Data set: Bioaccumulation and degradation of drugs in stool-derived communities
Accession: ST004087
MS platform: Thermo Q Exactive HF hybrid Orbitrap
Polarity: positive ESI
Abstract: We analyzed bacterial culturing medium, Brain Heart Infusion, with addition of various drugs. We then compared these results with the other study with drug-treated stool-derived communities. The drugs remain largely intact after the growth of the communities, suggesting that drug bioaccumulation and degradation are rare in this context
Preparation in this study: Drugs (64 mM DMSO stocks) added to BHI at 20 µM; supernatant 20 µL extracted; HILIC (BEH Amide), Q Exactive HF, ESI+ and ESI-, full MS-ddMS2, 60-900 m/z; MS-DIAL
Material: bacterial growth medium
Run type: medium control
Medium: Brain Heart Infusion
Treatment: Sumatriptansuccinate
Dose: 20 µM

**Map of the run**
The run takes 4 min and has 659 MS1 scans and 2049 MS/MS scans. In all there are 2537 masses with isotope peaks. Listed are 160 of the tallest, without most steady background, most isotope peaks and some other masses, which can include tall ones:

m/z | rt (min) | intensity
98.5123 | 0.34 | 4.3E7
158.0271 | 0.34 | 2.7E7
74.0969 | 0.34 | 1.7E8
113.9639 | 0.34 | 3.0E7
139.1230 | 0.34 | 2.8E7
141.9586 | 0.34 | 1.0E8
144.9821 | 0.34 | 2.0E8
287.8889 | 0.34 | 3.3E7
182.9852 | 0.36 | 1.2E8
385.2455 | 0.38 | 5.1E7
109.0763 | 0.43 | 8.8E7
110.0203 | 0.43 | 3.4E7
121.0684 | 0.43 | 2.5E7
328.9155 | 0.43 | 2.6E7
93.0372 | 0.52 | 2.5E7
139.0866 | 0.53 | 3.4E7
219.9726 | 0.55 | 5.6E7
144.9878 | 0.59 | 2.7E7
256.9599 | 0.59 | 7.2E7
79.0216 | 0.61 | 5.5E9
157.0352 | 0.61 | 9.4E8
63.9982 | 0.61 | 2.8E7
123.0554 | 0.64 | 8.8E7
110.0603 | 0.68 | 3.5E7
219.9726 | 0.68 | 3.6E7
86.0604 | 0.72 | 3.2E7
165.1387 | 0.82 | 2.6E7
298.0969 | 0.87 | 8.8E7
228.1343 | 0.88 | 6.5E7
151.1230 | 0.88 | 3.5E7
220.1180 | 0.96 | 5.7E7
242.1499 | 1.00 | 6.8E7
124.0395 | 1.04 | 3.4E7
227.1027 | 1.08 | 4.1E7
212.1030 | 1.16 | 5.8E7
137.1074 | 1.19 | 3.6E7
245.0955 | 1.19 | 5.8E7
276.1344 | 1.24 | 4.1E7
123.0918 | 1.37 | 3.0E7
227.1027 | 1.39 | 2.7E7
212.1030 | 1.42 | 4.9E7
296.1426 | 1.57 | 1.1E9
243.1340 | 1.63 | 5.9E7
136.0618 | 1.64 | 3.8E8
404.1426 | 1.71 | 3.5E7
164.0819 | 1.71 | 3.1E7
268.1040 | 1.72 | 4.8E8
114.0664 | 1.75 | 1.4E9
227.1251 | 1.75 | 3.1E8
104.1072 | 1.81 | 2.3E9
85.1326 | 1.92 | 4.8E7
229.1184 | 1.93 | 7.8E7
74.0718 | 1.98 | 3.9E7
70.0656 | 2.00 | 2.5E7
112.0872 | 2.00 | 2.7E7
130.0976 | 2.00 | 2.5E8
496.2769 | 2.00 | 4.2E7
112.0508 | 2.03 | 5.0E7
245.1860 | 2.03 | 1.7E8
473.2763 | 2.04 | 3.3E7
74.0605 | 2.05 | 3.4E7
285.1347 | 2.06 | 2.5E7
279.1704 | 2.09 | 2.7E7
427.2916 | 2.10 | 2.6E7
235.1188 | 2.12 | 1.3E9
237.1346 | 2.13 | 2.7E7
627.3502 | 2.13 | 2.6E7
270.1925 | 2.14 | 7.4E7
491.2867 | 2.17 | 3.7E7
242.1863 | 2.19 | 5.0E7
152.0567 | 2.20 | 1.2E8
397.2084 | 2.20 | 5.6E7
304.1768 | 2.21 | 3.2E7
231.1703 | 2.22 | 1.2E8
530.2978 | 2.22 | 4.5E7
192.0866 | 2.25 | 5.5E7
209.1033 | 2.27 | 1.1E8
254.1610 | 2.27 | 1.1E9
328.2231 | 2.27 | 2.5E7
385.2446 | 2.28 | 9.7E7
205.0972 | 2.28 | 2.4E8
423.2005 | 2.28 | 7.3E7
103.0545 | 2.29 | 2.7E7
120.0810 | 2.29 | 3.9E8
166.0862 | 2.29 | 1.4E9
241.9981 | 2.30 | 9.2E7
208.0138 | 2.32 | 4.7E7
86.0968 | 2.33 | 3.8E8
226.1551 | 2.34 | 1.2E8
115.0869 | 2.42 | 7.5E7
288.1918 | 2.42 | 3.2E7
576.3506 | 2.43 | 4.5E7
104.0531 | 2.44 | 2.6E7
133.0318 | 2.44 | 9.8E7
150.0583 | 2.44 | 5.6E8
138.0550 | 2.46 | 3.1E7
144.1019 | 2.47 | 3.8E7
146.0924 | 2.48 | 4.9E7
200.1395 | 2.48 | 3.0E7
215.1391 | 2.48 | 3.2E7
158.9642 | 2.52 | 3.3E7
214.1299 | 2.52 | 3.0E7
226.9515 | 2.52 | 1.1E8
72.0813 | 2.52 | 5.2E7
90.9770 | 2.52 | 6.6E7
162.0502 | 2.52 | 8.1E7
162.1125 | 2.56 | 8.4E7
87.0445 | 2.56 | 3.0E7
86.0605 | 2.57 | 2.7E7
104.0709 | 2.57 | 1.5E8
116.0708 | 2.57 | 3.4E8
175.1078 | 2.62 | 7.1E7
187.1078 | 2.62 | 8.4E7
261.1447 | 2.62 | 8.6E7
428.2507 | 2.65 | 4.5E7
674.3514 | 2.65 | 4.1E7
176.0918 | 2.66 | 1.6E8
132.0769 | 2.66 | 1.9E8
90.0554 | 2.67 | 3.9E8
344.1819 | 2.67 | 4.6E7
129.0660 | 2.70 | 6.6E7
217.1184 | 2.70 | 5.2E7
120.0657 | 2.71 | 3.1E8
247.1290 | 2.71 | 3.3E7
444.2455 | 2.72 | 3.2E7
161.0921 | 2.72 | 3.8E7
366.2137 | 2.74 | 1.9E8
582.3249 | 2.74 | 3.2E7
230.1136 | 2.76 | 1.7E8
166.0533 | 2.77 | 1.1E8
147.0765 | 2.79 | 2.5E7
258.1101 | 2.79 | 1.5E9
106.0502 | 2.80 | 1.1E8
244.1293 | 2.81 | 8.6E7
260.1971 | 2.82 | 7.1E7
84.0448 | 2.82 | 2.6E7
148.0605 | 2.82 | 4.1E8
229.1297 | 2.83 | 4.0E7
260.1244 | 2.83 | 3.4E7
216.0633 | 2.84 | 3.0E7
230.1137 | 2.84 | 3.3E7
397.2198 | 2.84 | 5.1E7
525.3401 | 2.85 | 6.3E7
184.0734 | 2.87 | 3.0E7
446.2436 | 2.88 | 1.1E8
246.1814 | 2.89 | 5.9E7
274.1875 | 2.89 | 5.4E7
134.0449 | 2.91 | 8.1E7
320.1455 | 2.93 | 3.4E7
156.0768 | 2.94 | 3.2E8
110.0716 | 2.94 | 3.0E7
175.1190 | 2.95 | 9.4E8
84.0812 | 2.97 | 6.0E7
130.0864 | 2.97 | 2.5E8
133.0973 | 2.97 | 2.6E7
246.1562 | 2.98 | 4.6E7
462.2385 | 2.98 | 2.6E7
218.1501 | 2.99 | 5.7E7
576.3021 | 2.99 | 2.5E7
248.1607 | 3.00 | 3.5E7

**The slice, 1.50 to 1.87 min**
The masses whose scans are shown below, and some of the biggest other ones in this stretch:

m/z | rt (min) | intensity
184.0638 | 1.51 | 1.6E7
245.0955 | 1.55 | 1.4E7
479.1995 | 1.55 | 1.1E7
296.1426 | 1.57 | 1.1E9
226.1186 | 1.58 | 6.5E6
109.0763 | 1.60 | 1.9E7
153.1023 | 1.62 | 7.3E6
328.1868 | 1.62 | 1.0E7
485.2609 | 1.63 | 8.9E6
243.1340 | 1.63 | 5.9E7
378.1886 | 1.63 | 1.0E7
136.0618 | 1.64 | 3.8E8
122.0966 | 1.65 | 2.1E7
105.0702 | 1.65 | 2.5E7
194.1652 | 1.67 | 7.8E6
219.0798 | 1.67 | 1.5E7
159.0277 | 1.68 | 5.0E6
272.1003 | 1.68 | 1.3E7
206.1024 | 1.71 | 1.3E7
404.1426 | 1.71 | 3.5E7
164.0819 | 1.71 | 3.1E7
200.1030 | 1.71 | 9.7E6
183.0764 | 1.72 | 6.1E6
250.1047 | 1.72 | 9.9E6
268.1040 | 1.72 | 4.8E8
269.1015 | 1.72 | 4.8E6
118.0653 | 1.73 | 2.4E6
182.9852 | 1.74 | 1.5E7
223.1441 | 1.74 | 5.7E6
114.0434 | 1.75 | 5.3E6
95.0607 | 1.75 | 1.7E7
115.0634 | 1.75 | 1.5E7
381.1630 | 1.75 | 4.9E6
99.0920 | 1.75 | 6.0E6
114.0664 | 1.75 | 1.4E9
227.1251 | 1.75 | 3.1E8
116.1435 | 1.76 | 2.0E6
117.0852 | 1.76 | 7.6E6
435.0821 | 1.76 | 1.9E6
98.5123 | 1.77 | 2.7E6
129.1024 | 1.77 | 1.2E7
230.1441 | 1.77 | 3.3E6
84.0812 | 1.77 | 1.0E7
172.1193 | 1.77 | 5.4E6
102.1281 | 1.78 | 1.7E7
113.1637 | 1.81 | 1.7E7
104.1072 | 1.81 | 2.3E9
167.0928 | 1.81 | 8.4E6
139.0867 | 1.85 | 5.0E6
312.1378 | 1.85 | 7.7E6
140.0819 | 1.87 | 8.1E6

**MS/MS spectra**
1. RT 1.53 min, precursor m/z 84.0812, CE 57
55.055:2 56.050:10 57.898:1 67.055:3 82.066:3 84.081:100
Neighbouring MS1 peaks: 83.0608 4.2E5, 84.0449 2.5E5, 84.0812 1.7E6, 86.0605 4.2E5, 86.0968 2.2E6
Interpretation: Mass differences fit NH3 to 67.055, C2H4 to 56.050. Small ions: 82.066 C5H8N+, 67.055 C5H7+, 56.050 C3H6N+. No confident formula. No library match.

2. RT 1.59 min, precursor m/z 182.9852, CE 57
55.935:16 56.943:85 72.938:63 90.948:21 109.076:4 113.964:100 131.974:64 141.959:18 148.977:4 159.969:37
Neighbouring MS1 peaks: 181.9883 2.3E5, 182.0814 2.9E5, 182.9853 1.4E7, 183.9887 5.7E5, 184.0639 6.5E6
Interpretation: Likely inorganic or metal-containing ion. Confidence 0.80.

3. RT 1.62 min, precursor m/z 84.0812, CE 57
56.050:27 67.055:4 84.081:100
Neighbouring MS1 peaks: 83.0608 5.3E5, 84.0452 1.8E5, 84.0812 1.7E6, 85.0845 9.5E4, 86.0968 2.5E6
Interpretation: Ion C5H10N+, likely [M+H]+ of C5H9N; structure open. Confidence 0.74.
Structure candidates for C5H11NO [M+H-H2O]+, most likely first:
18% Prolinol, OCC1CCCN1
82% not listed
Annotated peaks:
84.081 C5H10N+ precursor
67.055 C5H7+ (NH3 lost)
56.050 C3H6N+ (C2H4 lost)

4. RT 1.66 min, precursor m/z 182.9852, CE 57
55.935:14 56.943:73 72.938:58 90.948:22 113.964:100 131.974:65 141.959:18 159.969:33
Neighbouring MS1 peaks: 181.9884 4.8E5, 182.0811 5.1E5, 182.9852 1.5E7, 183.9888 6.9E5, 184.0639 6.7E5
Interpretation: Likely inorganic or metal-containing ion. Confidence 0.80.

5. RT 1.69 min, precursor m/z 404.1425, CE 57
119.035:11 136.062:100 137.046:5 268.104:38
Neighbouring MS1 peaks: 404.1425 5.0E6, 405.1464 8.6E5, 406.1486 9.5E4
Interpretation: Small ions: 137.046 C5H5N4O+, 136.062 C5H6N5+, 119.035 C5H3N4+. Formula candidates: C14H22N5O9+ 0.09. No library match.

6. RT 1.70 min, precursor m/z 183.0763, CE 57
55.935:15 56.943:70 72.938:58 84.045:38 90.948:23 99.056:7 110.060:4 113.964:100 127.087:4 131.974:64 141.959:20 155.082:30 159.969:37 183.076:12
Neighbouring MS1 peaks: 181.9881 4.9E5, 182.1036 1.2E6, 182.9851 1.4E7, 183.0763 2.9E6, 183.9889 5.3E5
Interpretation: Composition C8H11N2O3+; not identified further. Another ion of the same compound would help confirm this. Some main peaks are unassigned, so the spectrum may be mixed. The spectrum may be mixed.

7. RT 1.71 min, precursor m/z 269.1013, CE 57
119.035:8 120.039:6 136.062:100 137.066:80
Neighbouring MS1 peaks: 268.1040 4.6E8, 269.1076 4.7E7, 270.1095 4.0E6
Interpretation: Small ions: 136.062 C5H6N5+, 119.035 C5H3N4+. No confident formula. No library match. The spectrum may be mixed.

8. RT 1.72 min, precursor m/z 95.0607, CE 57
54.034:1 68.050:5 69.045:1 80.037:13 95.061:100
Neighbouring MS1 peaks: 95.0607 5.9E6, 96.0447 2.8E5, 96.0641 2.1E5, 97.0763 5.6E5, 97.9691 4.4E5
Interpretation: Ion C5H7N2+, likely [M+H]+ of C5H6N2; structure open. Confidence 0.88.
Structure candidates for C5H6N2 [M+H]+, most likely first:
30% 2-methylpyrazine, Cc1cnccn1
70% not listed
Annotated peaks:
95.061 C5H7N2+ precursor
80.037 C4H4N2+•
69.045 C3H5N2+ (C2H2 lost)
68.050 C4H6N+ (HCN lost)
54.034 C3H4N+ (C2H3N lost)

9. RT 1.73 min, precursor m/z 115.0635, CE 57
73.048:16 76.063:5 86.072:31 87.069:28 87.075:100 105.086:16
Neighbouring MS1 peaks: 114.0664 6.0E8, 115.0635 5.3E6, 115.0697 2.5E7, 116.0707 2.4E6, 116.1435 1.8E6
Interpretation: No confident formula. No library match. The spectrum may be mixed.

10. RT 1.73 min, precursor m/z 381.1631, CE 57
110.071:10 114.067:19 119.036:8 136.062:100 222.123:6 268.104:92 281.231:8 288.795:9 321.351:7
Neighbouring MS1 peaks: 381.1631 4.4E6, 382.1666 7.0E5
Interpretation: Small ions: 136.062 C5H6N5+, 119.036 C5H3N4+, 114.067 C4H8N3O+, 110.071 C5H8N3+. No confident formula. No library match.

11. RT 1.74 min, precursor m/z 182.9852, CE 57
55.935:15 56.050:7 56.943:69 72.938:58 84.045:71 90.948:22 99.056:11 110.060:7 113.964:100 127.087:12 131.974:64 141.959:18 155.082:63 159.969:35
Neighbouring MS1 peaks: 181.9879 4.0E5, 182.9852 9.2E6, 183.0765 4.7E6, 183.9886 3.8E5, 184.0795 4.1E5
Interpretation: Likely inorganic or metal-containing ion. Confidence 0.80.

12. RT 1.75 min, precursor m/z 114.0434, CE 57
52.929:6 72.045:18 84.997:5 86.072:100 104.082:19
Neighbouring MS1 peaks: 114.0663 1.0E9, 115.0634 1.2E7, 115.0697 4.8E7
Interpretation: Small ions: 72.045 C3H6NO+. No confident formula. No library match. The spectrum may be mixed.

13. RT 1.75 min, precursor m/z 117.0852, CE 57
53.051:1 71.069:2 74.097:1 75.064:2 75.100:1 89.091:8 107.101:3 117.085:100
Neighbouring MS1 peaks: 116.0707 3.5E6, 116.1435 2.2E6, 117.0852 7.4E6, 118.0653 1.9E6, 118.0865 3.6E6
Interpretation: Mass differences fit CO to 89.091. No confident formula. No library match.

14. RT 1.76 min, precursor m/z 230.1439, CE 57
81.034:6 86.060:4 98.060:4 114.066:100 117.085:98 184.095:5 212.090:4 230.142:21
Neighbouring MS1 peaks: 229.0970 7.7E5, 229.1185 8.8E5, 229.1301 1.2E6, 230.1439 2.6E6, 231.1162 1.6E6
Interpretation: No confident formula. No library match.

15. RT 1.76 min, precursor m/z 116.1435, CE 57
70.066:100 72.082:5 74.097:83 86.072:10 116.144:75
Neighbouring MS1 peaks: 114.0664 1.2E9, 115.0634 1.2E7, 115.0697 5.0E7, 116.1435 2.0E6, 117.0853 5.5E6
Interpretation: Ion C7H18N+, likely [M+H]+ of C7H17N; structure open. The spectrum may be mixed.

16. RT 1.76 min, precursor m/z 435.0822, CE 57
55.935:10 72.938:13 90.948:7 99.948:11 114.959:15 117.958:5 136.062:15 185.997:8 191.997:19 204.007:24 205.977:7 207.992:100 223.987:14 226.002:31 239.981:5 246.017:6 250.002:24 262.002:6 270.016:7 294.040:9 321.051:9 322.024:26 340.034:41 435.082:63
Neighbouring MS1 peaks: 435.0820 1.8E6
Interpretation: Reads as iron adduct ion (FeC15H25NO10+). Confidence 0.73.

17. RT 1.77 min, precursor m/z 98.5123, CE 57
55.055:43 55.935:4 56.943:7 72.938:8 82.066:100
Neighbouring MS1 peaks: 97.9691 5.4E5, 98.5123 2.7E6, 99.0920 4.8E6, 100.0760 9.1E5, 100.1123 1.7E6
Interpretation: No confident formula. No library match.

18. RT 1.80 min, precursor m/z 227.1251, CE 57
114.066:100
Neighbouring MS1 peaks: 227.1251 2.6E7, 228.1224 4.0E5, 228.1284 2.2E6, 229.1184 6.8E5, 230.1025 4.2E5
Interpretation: Composition C8H15N6O2+; not identified further. Confidence 0.99.
Annotated peaks:
114.066 C4H8N3O+

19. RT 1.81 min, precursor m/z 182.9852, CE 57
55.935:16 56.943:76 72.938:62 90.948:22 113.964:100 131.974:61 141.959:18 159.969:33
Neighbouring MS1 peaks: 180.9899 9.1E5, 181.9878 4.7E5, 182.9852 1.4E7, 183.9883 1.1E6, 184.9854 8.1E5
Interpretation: Likely inorganic or metal-containing ion. Confidence 0.80.

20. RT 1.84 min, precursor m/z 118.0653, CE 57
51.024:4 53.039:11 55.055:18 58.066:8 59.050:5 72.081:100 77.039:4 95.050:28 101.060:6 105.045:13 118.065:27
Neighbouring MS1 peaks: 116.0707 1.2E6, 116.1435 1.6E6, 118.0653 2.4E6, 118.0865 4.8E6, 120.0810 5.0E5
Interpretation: Composition C8H8N+; not identified further. A better scan would help confirm this. Some main peaks are unassigned, so the spectrum may be mixed. The spectrum may be mixed.

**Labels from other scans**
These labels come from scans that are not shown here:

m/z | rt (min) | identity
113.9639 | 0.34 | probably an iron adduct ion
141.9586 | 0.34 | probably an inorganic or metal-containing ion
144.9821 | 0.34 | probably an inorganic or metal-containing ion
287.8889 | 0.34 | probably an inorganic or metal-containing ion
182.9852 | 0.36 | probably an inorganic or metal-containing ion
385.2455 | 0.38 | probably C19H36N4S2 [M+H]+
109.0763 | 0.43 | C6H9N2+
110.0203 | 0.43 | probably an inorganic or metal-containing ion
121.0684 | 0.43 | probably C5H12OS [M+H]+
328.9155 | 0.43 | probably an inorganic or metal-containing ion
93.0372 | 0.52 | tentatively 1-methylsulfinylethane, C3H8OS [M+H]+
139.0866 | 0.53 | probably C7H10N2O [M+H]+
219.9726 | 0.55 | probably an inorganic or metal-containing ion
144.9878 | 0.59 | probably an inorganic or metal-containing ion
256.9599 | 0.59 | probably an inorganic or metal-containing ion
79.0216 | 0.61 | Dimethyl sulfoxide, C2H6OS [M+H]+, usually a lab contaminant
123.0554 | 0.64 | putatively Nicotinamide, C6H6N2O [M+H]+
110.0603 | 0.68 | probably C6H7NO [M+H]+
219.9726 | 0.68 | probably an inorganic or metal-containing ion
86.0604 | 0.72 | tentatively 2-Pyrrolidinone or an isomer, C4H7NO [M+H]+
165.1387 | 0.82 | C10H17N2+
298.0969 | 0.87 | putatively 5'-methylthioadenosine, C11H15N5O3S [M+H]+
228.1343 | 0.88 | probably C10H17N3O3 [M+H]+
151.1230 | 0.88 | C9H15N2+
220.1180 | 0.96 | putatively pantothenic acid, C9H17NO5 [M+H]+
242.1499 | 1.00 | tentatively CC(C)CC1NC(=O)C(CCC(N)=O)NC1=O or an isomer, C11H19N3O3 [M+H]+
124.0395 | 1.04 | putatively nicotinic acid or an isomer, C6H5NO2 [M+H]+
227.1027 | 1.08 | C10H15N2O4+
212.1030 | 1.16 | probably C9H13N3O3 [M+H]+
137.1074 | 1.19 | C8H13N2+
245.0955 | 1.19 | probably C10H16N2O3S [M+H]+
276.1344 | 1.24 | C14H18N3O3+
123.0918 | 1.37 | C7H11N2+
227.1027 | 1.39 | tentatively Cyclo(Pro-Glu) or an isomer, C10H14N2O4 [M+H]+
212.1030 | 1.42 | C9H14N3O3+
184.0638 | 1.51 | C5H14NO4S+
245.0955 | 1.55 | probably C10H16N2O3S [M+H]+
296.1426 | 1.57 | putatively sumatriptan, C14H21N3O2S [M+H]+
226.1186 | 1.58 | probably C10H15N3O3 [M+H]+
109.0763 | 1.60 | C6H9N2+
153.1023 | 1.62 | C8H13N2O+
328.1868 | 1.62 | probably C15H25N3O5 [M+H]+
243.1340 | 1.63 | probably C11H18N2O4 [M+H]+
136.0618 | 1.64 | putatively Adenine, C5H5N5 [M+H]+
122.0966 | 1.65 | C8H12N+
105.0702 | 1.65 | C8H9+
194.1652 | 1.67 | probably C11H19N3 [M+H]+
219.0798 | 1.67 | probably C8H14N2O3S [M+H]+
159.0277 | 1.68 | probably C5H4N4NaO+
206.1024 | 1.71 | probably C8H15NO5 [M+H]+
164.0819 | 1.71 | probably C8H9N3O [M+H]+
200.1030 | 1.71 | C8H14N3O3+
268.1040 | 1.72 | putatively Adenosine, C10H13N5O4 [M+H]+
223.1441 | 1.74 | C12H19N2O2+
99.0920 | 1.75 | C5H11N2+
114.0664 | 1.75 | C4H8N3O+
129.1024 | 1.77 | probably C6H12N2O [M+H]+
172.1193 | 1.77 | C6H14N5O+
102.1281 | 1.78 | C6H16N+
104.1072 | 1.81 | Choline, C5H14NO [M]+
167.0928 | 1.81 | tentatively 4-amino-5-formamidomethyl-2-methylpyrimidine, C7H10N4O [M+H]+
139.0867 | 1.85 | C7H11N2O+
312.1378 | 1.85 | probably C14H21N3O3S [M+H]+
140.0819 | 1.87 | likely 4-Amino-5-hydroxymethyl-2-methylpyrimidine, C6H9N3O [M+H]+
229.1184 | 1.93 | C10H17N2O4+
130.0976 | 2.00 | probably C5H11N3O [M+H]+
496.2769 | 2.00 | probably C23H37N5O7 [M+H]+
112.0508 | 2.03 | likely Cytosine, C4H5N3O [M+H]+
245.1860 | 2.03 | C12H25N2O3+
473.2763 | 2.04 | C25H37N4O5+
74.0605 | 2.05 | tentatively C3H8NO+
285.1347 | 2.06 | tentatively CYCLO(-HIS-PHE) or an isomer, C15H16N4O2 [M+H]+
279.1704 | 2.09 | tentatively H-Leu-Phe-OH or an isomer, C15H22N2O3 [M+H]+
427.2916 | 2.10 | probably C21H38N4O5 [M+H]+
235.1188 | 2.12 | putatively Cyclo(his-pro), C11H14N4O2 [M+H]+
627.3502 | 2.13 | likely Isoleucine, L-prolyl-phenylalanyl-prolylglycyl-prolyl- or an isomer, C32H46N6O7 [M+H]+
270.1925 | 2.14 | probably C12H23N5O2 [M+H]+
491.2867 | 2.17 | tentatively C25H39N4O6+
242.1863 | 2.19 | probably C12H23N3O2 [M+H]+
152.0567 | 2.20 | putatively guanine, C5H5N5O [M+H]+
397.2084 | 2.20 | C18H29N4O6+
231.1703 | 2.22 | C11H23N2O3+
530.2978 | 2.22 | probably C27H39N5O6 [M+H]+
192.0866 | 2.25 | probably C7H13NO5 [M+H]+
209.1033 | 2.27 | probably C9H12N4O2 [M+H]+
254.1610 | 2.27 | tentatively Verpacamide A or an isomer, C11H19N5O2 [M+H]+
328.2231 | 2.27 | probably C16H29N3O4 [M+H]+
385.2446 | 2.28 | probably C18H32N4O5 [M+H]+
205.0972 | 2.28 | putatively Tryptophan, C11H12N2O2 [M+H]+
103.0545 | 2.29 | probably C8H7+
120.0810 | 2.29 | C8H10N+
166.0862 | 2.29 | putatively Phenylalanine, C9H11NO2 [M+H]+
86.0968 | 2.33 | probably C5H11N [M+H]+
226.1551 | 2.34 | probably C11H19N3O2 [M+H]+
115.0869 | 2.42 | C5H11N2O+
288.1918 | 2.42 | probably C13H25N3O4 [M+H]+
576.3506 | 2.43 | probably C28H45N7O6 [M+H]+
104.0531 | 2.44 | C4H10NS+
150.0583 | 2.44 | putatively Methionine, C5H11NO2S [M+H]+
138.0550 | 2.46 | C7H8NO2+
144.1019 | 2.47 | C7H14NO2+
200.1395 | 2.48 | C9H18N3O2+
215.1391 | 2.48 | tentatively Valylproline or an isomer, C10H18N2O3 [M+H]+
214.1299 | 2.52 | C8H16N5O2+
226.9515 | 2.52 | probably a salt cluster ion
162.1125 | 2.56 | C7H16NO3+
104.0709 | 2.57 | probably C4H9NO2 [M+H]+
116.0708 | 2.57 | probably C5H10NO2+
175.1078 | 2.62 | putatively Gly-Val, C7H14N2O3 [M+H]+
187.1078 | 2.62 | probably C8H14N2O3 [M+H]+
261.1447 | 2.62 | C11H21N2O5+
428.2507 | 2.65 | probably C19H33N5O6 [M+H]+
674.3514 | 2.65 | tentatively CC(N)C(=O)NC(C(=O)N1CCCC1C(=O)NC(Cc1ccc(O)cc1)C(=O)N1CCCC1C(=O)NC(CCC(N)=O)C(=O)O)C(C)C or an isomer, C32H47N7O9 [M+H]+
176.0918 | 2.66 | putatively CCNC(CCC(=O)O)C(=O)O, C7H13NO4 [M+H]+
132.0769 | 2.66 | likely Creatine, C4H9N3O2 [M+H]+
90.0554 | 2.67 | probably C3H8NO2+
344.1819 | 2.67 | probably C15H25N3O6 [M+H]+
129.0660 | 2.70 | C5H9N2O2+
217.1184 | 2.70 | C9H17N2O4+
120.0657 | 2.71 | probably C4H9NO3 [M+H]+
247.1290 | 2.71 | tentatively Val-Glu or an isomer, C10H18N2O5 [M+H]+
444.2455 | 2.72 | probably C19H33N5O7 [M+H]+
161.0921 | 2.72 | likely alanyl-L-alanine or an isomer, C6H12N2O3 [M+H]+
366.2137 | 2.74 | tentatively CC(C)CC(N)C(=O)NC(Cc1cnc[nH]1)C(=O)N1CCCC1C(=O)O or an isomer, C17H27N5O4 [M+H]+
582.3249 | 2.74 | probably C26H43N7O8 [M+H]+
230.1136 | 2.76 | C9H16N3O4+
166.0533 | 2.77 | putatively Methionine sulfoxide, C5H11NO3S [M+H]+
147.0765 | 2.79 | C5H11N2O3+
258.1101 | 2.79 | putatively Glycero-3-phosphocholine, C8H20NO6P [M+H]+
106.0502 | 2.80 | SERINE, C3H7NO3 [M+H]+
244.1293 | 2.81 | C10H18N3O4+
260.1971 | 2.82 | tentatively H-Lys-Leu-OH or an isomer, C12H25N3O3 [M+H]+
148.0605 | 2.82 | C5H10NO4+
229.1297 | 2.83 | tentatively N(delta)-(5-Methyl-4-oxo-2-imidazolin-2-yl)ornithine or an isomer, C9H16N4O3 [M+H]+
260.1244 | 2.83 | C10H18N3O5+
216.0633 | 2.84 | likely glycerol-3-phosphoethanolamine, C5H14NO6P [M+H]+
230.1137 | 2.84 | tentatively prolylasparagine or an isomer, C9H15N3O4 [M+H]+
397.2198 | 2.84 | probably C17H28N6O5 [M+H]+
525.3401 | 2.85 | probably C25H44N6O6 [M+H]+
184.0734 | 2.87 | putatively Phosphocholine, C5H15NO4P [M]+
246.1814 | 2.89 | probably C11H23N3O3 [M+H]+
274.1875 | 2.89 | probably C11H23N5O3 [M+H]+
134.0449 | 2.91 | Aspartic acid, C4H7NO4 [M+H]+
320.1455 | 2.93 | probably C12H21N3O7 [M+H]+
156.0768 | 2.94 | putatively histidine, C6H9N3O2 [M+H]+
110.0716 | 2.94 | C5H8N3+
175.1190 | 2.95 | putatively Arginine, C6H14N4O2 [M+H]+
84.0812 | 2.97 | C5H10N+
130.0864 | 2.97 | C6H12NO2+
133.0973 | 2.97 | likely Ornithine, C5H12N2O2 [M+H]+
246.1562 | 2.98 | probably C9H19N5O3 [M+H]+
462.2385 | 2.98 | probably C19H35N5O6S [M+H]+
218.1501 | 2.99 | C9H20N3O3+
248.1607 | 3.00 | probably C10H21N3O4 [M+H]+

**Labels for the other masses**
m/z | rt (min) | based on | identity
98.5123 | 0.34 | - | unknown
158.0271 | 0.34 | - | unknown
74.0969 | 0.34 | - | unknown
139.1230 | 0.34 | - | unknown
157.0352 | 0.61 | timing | probably [2M+H]+ of the molecule that gives 79.0216 (Dimethyl sulfoxide), usually a lab contaminant
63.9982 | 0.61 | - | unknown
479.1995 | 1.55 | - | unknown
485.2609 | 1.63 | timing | probably [2M+H]+ of the molecule that gives 243.1340 (C11H18N2O4)
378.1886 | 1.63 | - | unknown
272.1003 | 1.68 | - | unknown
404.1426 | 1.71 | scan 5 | unknown
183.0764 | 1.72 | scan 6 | probably C8H11N2O3+ (the spectrum may be mixed)
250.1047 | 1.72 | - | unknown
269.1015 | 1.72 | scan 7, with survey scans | probably an isotope peak of 268.1040
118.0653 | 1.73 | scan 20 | probably C8H8N+ (the spectrum may be mixed)
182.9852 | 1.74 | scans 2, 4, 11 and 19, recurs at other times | probably an inorganic or metal-containing ion (perhaps background, or a peak's tail)
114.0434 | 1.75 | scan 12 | unknown
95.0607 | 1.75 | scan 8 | probably C5H6N2 [M+H]+
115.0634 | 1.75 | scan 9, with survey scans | probably an isotope peak of 114.0664
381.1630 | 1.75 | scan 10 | unknown
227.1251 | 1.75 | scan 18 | C8H15N6O2+
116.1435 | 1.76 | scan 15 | probably C7H17N [M+H]+ (the spectrum may be mixed)
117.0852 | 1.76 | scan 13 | unknown
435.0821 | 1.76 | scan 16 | probably an iron adduct ion
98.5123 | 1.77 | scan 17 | unknown
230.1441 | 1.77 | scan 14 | unknown
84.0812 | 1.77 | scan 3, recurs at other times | probably C5H9N [M+H]+ (perhaps background, or a peak's tail)
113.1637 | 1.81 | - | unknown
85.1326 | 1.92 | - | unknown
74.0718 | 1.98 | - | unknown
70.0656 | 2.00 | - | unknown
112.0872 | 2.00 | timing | probably [M+H-H2O]+ of the molecule that gives 130.0976 (C5H11N3O)
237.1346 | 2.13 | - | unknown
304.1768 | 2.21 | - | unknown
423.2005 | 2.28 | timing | probably [M+K]+ of the molecule that gives 385.2446 (C18H32N4O5)
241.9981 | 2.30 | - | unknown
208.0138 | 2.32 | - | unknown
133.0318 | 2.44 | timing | probably [M+H-NH3]+ of the molecule that gives 150.0583 (putatively Methionine)
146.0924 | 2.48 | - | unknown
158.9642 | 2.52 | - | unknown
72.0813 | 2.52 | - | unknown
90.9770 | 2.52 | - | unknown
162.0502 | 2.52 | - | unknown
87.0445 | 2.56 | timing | probably [M+H-NH3]+ of the molecule that gives 104.0709 (C4H9NO2)
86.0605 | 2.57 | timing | probably [M+H-H2O]+ of the molecule that gives 104.0709 (C4H9NO2)
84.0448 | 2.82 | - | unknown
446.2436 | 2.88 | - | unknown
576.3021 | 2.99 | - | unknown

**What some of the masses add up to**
- At 0.61 min, 2 masses probably come from one molecule, Dimethyl sulfoxide (C2H6OS), usually a lab contaminant: 79.0216 [M+H]+ and 157.0352 [2M+H]+.
- At 1.63 min, 2 masses probably come from one molecule, C11H18N2O4: 243.1340 [M+H]+ and 485.2609 [2M+H]+.
- At 2.00 min, 2 masses probably come from one molecule, C5H11N3O: 130.0976 [M+H]+ and 112.0872 [M+H-H2O]+.
- At 2.28 min, 2 masses probably come from one molecule, C18H32N4O5: 385.2446 [M+H]+ and 423.2005 [M+K]+.
- At 2.44 min, 2 masses probably come from one molecule, putatively Methionine (C5H11NO2S): 150.0583 [M+H]+ and 133.0318 [M+H-NH3]+.
- At 2.57 min, 3 masses probably come from one molecule, C4H9NO2: 104.0709 [M+H]+, 86.0605 [M+H-H2O]+ and 87.0445 [M+H-NH3]+.